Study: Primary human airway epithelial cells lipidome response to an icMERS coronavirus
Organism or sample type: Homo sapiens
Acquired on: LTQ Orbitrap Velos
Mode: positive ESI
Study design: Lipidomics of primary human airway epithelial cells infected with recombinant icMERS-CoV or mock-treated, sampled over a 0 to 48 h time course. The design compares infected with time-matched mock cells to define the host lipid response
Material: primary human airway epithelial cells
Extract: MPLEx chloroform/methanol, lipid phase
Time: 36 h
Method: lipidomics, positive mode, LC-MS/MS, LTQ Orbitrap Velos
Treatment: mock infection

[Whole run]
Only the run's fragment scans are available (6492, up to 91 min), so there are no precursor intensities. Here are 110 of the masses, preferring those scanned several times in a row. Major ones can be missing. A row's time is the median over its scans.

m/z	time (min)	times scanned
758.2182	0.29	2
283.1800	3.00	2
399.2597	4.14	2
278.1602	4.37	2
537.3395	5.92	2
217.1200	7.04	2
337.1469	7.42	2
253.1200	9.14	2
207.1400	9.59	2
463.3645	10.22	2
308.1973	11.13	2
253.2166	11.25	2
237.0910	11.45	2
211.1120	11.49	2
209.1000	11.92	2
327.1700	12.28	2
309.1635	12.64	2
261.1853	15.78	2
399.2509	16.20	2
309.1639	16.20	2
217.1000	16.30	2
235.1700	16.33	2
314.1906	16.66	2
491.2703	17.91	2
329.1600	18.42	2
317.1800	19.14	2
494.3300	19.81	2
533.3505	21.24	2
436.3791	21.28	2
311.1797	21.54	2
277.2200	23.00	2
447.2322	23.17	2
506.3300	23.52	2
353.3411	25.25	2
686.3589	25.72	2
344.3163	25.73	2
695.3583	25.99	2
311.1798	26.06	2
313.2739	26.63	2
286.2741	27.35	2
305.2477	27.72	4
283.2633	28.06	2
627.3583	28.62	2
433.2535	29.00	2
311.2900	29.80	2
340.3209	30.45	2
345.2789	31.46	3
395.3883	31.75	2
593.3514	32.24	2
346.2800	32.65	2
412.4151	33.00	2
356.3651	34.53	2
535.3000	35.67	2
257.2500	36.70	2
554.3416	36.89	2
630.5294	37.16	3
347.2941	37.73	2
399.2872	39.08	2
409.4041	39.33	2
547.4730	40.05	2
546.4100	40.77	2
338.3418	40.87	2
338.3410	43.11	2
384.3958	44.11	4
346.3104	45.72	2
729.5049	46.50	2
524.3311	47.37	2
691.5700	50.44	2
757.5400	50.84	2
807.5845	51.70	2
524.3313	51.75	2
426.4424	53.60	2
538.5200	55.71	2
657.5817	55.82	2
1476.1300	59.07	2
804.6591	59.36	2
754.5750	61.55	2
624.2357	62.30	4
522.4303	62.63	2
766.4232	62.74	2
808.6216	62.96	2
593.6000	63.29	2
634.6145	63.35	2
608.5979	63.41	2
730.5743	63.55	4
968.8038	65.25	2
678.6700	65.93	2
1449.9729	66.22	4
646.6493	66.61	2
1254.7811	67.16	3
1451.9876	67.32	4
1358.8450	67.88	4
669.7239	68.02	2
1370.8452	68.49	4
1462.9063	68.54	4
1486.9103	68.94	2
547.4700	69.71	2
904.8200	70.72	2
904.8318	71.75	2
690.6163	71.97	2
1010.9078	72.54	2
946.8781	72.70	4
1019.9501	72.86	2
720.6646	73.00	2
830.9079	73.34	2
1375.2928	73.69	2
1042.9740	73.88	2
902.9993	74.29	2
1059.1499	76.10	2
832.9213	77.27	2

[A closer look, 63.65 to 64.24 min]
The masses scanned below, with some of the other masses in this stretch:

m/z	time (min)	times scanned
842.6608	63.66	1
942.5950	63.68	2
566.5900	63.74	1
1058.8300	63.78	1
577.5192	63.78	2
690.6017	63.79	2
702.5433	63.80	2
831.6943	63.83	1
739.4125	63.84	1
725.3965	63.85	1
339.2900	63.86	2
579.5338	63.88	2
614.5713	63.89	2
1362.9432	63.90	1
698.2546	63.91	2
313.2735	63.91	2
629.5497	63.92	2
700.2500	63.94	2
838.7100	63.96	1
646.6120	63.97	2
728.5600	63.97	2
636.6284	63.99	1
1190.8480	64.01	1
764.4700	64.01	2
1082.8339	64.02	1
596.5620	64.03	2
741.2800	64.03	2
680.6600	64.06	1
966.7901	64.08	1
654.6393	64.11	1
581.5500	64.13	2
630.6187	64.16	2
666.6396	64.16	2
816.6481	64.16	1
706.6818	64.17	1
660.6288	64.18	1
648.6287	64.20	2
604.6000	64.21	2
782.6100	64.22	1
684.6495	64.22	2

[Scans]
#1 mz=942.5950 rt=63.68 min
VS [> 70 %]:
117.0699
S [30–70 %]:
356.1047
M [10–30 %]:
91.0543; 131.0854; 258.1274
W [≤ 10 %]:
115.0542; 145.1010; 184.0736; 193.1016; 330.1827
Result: Fragments with one fitting formula: 131.0854 C10H11+, 117.0699 C9H9+, 115.0542 C9H7+, 91.0543 C7H7+.

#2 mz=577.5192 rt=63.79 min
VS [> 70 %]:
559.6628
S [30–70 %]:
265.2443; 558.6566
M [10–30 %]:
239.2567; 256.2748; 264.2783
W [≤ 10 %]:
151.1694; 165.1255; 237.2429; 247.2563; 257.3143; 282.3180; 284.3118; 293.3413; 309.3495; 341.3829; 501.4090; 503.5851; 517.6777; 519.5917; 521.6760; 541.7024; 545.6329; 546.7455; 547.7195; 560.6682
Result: Ion formula C37H69O4+; adduct and structure open. This scan alone may not settle the call.

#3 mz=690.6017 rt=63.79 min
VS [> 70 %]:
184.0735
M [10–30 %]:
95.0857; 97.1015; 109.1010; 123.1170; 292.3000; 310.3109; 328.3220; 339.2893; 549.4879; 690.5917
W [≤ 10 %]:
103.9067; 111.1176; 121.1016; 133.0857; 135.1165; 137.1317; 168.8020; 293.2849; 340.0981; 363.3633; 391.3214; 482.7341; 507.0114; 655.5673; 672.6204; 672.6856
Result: Level 4: C43H80NO5+.
Peaks:
- 95.0857 C7H11+
- 97.1015 C7H13+
- 109.1010 C8H13+
- 121.1016 C9H13+
- 123.1170 C9H15+
- 135.1165 C10H15+
- 292.3000 C20H38N+
- 293.2849 C20H37O+
- 310.3109 C20H40NO+
- 328.3220 C20H42NO2+
- 339.2893 C21H39O3+
- 363.3633 C25H47O+
- 391.3214 C25H43O3+
- 549.4879 C35H65O4+
- 655.5673 C43H75O4+ loss of H2O + NH3

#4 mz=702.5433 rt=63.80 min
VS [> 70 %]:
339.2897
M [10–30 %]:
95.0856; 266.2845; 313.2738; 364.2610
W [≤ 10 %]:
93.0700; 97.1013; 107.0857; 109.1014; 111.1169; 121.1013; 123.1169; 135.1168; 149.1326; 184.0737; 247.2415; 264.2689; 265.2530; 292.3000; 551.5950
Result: Ion C39H77NO7P+, likely [M+H]+ of C39H76NO7P; structure open. Confidence 0.96. Likely class: Glycerophospholipids.
Peaks:
- 95.0856 C7H11+
- 97.1013 C7H13+
- 109.1014 C8H13+
- 111.1169 C8H15+
- 121.1013 C9H13+
- 123.1169 C9H15+
- 135.1168 C10H15+
- 149.1326 C11H17+
- 264.2689 C18H34N+
- 265.2530 C18H33O+
- 266.2845 C18H36N+
- 292.3000 C20H38N+
- 313.2738 C19H37O3+
- 339.2897 C21H39O3+
- 364.2610 C18H39NO4P+

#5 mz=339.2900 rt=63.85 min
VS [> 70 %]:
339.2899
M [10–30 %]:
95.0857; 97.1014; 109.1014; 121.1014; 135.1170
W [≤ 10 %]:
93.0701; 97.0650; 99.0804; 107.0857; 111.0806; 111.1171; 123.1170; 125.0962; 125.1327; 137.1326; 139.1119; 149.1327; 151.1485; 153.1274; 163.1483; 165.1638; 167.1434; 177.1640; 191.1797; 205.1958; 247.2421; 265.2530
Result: Ion formula C21H39O3+; adduct and structure open. Confidence 1.00.
Peaks:
- 93.0701 C7H9+
- 95.0857 C7H11+
- 97.0650 C6H9O+
- 97.1014 C7H13+
- 99.0804 C6H11O+
- 107.0857 C8H11+
- 109.1014 C8H13+
- 111.0806 C7H11O+
- 111.1171 C8H15+
- 121.1014 C9H13+
- 123.1170 C9H15+
- 125.0962 C8H13O+
- 125.1327 C9H17+
- 135.1170 C10H15+
- 137.1326 C10H17+
- 139.1119 C9H15O+
- 149.1327 C11H17+
- 151.1485 C11H19+
- 153.1274 C10H17O+
- 163.1483 C12H19+
- 165.1638 C12H21+
- 167.1434 C11H19O+
- 177.1640 C13H21+
- 191.1797 C14H23+
- 205.1958 C15H25+
- 247.2421 C18H31+ loss of C3H8O3
- 265.2530 C18H33O+ loss of C3H6O2
- 339.2899 C21H39O3+ precursor

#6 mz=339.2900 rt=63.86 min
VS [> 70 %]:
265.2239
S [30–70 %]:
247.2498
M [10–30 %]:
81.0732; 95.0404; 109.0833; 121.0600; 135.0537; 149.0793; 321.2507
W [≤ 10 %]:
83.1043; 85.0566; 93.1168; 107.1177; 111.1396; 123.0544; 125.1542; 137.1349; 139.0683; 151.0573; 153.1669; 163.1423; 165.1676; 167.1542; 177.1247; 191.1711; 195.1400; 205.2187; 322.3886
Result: Ion formula C21H39O3+; adduct and structure open. This scan alone may not settle the call. Some main peaks are unassigned, so the spectrum may be mixed.

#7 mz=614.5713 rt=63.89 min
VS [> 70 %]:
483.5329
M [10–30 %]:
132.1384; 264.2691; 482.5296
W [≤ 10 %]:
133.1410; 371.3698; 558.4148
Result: Neutral losses: C5H8O4 to 482.5296. Fragments with one fitting formula: 132.1384 C7H18NO+.

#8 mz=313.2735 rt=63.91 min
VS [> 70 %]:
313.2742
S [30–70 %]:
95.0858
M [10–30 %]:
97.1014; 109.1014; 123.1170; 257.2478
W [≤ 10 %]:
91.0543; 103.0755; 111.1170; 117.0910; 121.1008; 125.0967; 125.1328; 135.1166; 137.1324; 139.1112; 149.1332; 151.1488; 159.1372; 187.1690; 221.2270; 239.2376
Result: Ion formula C19H37O3+; adduct and structure open. Confidence 1.00. Likely class: Glycerolipids.
Peaks:
- 91.0543 C7H7+
- 95.0858 C7H11+
- 97.1014 C7H13+
- 103.0755 C5H11O2+
- 109.1014 C8H13+
- 111.1170 C8H15+
- 117.0910 C6H13O2+
- 123.1170 C9H15+
- 137.1324 C10H17+
- 151.1488 C11H19+
- 187.1690 C11H23O2+
- 221.2270 C16H29+ loss of C3H8O3
- 239.2376 C16H31O+ loss of C3H6O2
- 257.2478 C16H33O2+ loss of C3H4O
- 313.2742 C19H37O3+ precursor

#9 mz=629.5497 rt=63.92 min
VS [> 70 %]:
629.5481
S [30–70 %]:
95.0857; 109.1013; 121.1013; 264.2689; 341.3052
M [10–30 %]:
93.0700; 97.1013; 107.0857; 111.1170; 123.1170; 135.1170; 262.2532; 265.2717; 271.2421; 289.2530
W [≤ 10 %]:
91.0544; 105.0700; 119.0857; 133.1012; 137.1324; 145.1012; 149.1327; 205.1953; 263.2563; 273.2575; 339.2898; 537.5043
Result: Fragments with one fitting formula: 149.1327 C11H17+, 145.1012 C11H13+, 137.1324 C10H17+, 135.1170 C10H15+, 133.1012 C10H13+, 123.1170 C9H15+, 121.1013 C9H13+, 119.0857 C9H11+, 111.1170 C8H15+, 109.1013 C8H13+, 107.0857 C8H11+, 105.0700 C8H9+, 97.1013 C7H13+, 95.0857 C7H11+, 93.0700 C7H9+, 91.0544 C7H7+.

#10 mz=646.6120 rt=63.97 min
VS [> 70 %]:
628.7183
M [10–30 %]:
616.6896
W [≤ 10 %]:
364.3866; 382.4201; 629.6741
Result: Ion formula C42H80NO3+; adduct and structure open. This scan alone may not settle the call. Some main peaks are unassigned, so the spectrum may be mixed.

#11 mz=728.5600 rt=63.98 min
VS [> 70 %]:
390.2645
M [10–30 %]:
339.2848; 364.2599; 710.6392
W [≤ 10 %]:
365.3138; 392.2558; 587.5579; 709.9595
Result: Best ion formula, uncertain: C41H79NO7P+. Confidence 0.88. Likely class: Glycerophospholipids.
Peaks:
- 364.2599 C18H39NO4P+
- 390.2645 C23H36NO4+

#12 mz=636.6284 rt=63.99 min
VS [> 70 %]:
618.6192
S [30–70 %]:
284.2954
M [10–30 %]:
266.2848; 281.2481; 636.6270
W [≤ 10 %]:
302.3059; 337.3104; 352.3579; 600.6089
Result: Tentatively the lipid Cer 41:1;O2 (C41H81NO3, [M+H]+). Confidence 0.54.
Peaks:
- 266.2848 C18H36N+
- 281.2481 C18H33O2+
- 284.2954 C18H38NO+
- 302.3059 C18H40NO2+
- 337.3104 C22H41O2+
- 600.6089 C41H78NO+ loss of 2 H2O
- 618.6192 C41H80NO2+ loss of H2O
- 636.6270 C41H82NO3+ precursor

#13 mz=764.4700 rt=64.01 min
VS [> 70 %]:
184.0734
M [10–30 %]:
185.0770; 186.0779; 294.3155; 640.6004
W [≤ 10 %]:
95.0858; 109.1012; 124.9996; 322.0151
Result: Fragments with one fitting formula: 109.1012 C8H13+, 95.0858 C7H11+.

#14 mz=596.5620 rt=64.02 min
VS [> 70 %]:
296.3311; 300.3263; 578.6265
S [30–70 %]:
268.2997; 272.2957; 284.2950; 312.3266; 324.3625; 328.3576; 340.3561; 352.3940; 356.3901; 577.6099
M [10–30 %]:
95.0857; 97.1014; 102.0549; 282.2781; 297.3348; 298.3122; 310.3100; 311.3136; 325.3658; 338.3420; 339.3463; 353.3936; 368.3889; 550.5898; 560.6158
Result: Best ion formula, uncertain: C37H74NO4+. Confidence 0.78.
Peaks:
- 95.0857 C7H11+
- 97.1014 C7H13+
- 102.0549 C4H8NO2+
- 268.2997 C18H38N+
- 272.2957 C17H38NO+
- 282.2781 C18H36NO+
- 284.2950 C18H38NO+
- 296.3311 C20H42N+
- 298.3122 C19H40NO+
- 300.3263 C19H42NO+
- 310.3100 C20H40NO+
- 312.3266 C20H42NO+
- 324.3625 C22H46N+
- 328.3576 C21H46NO+
- 338.3420 C22H44NO+
- 340.3561 C22H46NO+
- 352.3940 C24H50N+
- 356.3901 C23H50NO+
- 368.3889 C24H50NO+

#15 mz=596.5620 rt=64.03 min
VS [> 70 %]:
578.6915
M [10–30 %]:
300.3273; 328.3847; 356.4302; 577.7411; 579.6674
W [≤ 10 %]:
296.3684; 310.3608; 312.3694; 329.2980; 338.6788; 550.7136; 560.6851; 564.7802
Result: Best ion formula, uncertain: C37H74NO4+. This scan alone may not settle the call.

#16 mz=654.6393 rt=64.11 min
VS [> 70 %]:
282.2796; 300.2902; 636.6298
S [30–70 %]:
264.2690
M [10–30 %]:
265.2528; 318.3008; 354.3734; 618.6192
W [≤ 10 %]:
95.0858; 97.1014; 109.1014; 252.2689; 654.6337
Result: Likely the lipid Cer 41:0;O3 (C41H83NO4, [M+H]+). Confidence 0.78.
Peaks:
- 95.0858 C7H11+
- 109.1014 C8H13+
- 252.2689 C17H34N+
- 264.2690 C18H34N+
- 265.2528 C18H33O+
- 282.2796 C18H36NO+
- 300.2902 C18H38NO2+
- 318.3008 C18H40NO3+
- 354.3734 C23H48NO+
- 618.6192 C41H80NO2+ loss of 2 H2O
- 636.6298 C41H82NO3+ loss of H2O
- 654.6337 C41H84NO4+ precursor

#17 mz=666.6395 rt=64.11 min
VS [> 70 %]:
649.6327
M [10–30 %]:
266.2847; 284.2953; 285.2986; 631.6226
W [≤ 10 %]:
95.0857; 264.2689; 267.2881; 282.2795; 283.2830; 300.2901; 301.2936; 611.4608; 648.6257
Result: Ion formula C42H84NO4+; adduct and structure open.

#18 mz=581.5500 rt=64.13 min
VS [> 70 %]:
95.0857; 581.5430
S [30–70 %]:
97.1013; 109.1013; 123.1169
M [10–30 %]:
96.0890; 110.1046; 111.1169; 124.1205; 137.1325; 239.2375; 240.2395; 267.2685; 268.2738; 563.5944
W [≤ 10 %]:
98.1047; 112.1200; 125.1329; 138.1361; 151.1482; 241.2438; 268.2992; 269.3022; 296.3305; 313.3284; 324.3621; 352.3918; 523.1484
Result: Ranked ion formulas (unconfirmed): C37H73O4+, score 0.54. If right, neutral C37H72O4, [M+H]+. If C37H73O4+: fragment formulas: 267.2685 C18H35O+, 239.2375 C16H31O+, 151.1482 C11H19+, 137.1325 C10H17+, 125.1329 C9H17+, 123.1169 C9H15+, 111.1169 C8H15+, 109.1013 C8H13+, 97.1013 C7H13+, 95.0857 C7H11+.

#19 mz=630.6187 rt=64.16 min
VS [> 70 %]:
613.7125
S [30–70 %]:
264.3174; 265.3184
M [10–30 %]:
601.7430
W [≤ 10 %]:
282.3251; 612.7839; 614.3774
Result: Ion formula C42H80NO2+; adduct and structure open. This scan alone may not settle the call. Some main peaks are unassigned, so the spectrum may be mixed.

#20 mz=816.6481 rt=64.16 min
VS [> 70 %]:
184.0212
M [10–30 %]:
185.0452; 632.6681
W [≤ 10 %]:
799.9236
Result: Best ion formula, uncertain: C46H91NO8P+. This scan alone may not settle the call.

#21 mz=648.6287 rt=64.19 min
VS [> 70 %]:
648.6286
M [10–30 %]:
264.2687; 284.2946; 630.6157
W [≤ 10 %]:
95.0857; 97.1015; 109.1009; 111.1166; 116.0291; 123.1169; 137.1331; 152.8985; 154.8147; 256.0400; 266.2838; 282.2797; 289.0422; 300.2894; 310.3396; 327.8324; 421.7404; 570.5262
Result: Lipid: Cer 18:1;O2/24:1 (C42H81NO3, [M+H]+).
Peaks:
- 95.0857 C7H11+
- 97.1015 C7H13+
- 109.1009 C8H13+
- 111.1166 C8H15+
- 123.1169 C9H15+
- 137.1331 C10H17+
- 264.2687 C18H34N+
- 266.2838 C18H36N+
- 282.2797 C18H36NO+
- 284.2946 C18H38NO+
- 300.2894 C18H38NO2+
- 648.6286 C42H82NO3+ precursor

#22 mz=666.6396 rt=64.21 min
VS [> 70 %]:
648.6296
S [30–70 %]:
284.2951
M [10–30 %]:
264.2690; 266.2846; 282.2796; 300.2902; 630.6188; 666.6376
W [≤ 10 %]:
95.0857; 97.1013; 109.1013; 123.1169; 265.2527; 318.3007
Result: Ion formula C42H84NO4+; adduct and structure open. Confidence 1.00. Likely class: Sphingolipids.
Peaks:
- 95.0857 C7H11+
- 109.1013 C8H13+
- 264.2690 C18H34N+
- 265.2527 C18H33O+
- 266.2846 C18H36N+
- 282.2796 C18H36NO+
- 284.2951 C18H38NO+
- 300.2902 C18H38NO2+
- 318.3007 C18H40NO3+
- 630.6188 C42H80NO2+ loss of 2 H2O
- 648.6296 C42H82NO3+ loss of H2O
- 666.6376 C42H84NO4+ precursor

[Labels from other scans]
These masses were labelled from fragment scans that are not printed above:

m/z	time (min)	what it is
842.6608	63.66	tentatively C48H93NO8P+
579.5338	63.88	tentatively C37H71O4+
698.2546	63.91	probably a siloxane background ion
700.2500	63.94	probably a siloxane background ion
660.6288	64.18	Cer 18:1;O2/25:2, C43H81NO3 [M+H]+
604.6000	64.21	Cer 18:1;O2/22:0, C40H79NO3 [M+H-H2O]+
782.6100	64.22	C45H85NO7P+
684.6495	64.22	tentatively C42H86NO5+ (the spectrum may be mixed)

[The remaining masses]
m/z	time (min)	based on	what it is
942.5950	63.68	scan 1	unassigned
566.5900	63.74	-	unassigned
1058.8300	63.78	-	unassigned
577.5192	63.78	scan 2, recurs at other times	probably C37H69O4+ (perhaps background, or a peak's tail)
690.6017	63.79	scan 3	C43H80NO5+
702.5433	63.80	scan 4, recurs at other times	probably C39H76NO7P [M+H]+ (perhaps background, or a peak's tail)
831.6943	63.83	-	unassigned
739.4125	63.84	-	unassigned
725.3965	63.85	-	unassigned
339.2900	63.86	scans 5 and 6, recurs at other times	C21H39O3+ (perhaps background, or a peak's tail)
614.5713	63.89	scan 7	unassigned
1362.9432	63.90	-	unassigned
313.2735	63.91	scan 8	C19H37O3+
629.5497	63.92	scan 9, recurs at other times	unassigned (perhaps background, or a peak's tail)
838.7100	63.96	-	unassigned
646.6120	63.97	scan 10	probably C42H80NO3+ (the spectrum may be mixed)
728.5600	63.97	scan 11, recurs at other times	tentatively C41H79NO7P+ (perhaps background, or a peak's tail)
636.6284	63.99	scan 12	tentatively Cer 41:1;O2, C41H81NO3 [M+H]+
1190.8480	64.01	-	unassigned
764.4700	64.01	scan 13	unassigned
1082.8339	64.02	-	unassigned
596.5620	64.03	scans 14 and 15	tentatively C37H74NO4+
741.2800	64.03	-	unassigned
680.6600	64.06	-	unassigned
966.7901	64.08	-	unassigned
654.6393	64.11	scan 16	likely Cer 41:0;O3, C41H83NO4 [M+H]+
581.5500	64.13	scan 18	unassigned
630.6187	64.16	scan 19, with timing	probably [M+H-H2O]+ of the molecule that gives 648.6287 (Cer 18:1;O2/24:1)
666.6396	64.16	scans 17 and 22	probably C42H84NO4+
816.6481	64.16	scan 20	tentatively C46H91NO8P+
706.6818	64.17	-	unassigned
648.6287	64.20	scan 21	Cer 18:1;O2/24:1, C42H81NO3 [M+H]+

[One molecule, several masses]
- At 64.20 min, 2 masses probably come from one molecule, Cer 18:1;O2/24:1 (C42H81NO3): 648.6287 [M+H]+ and 630.6187 [M+H-H2O]+.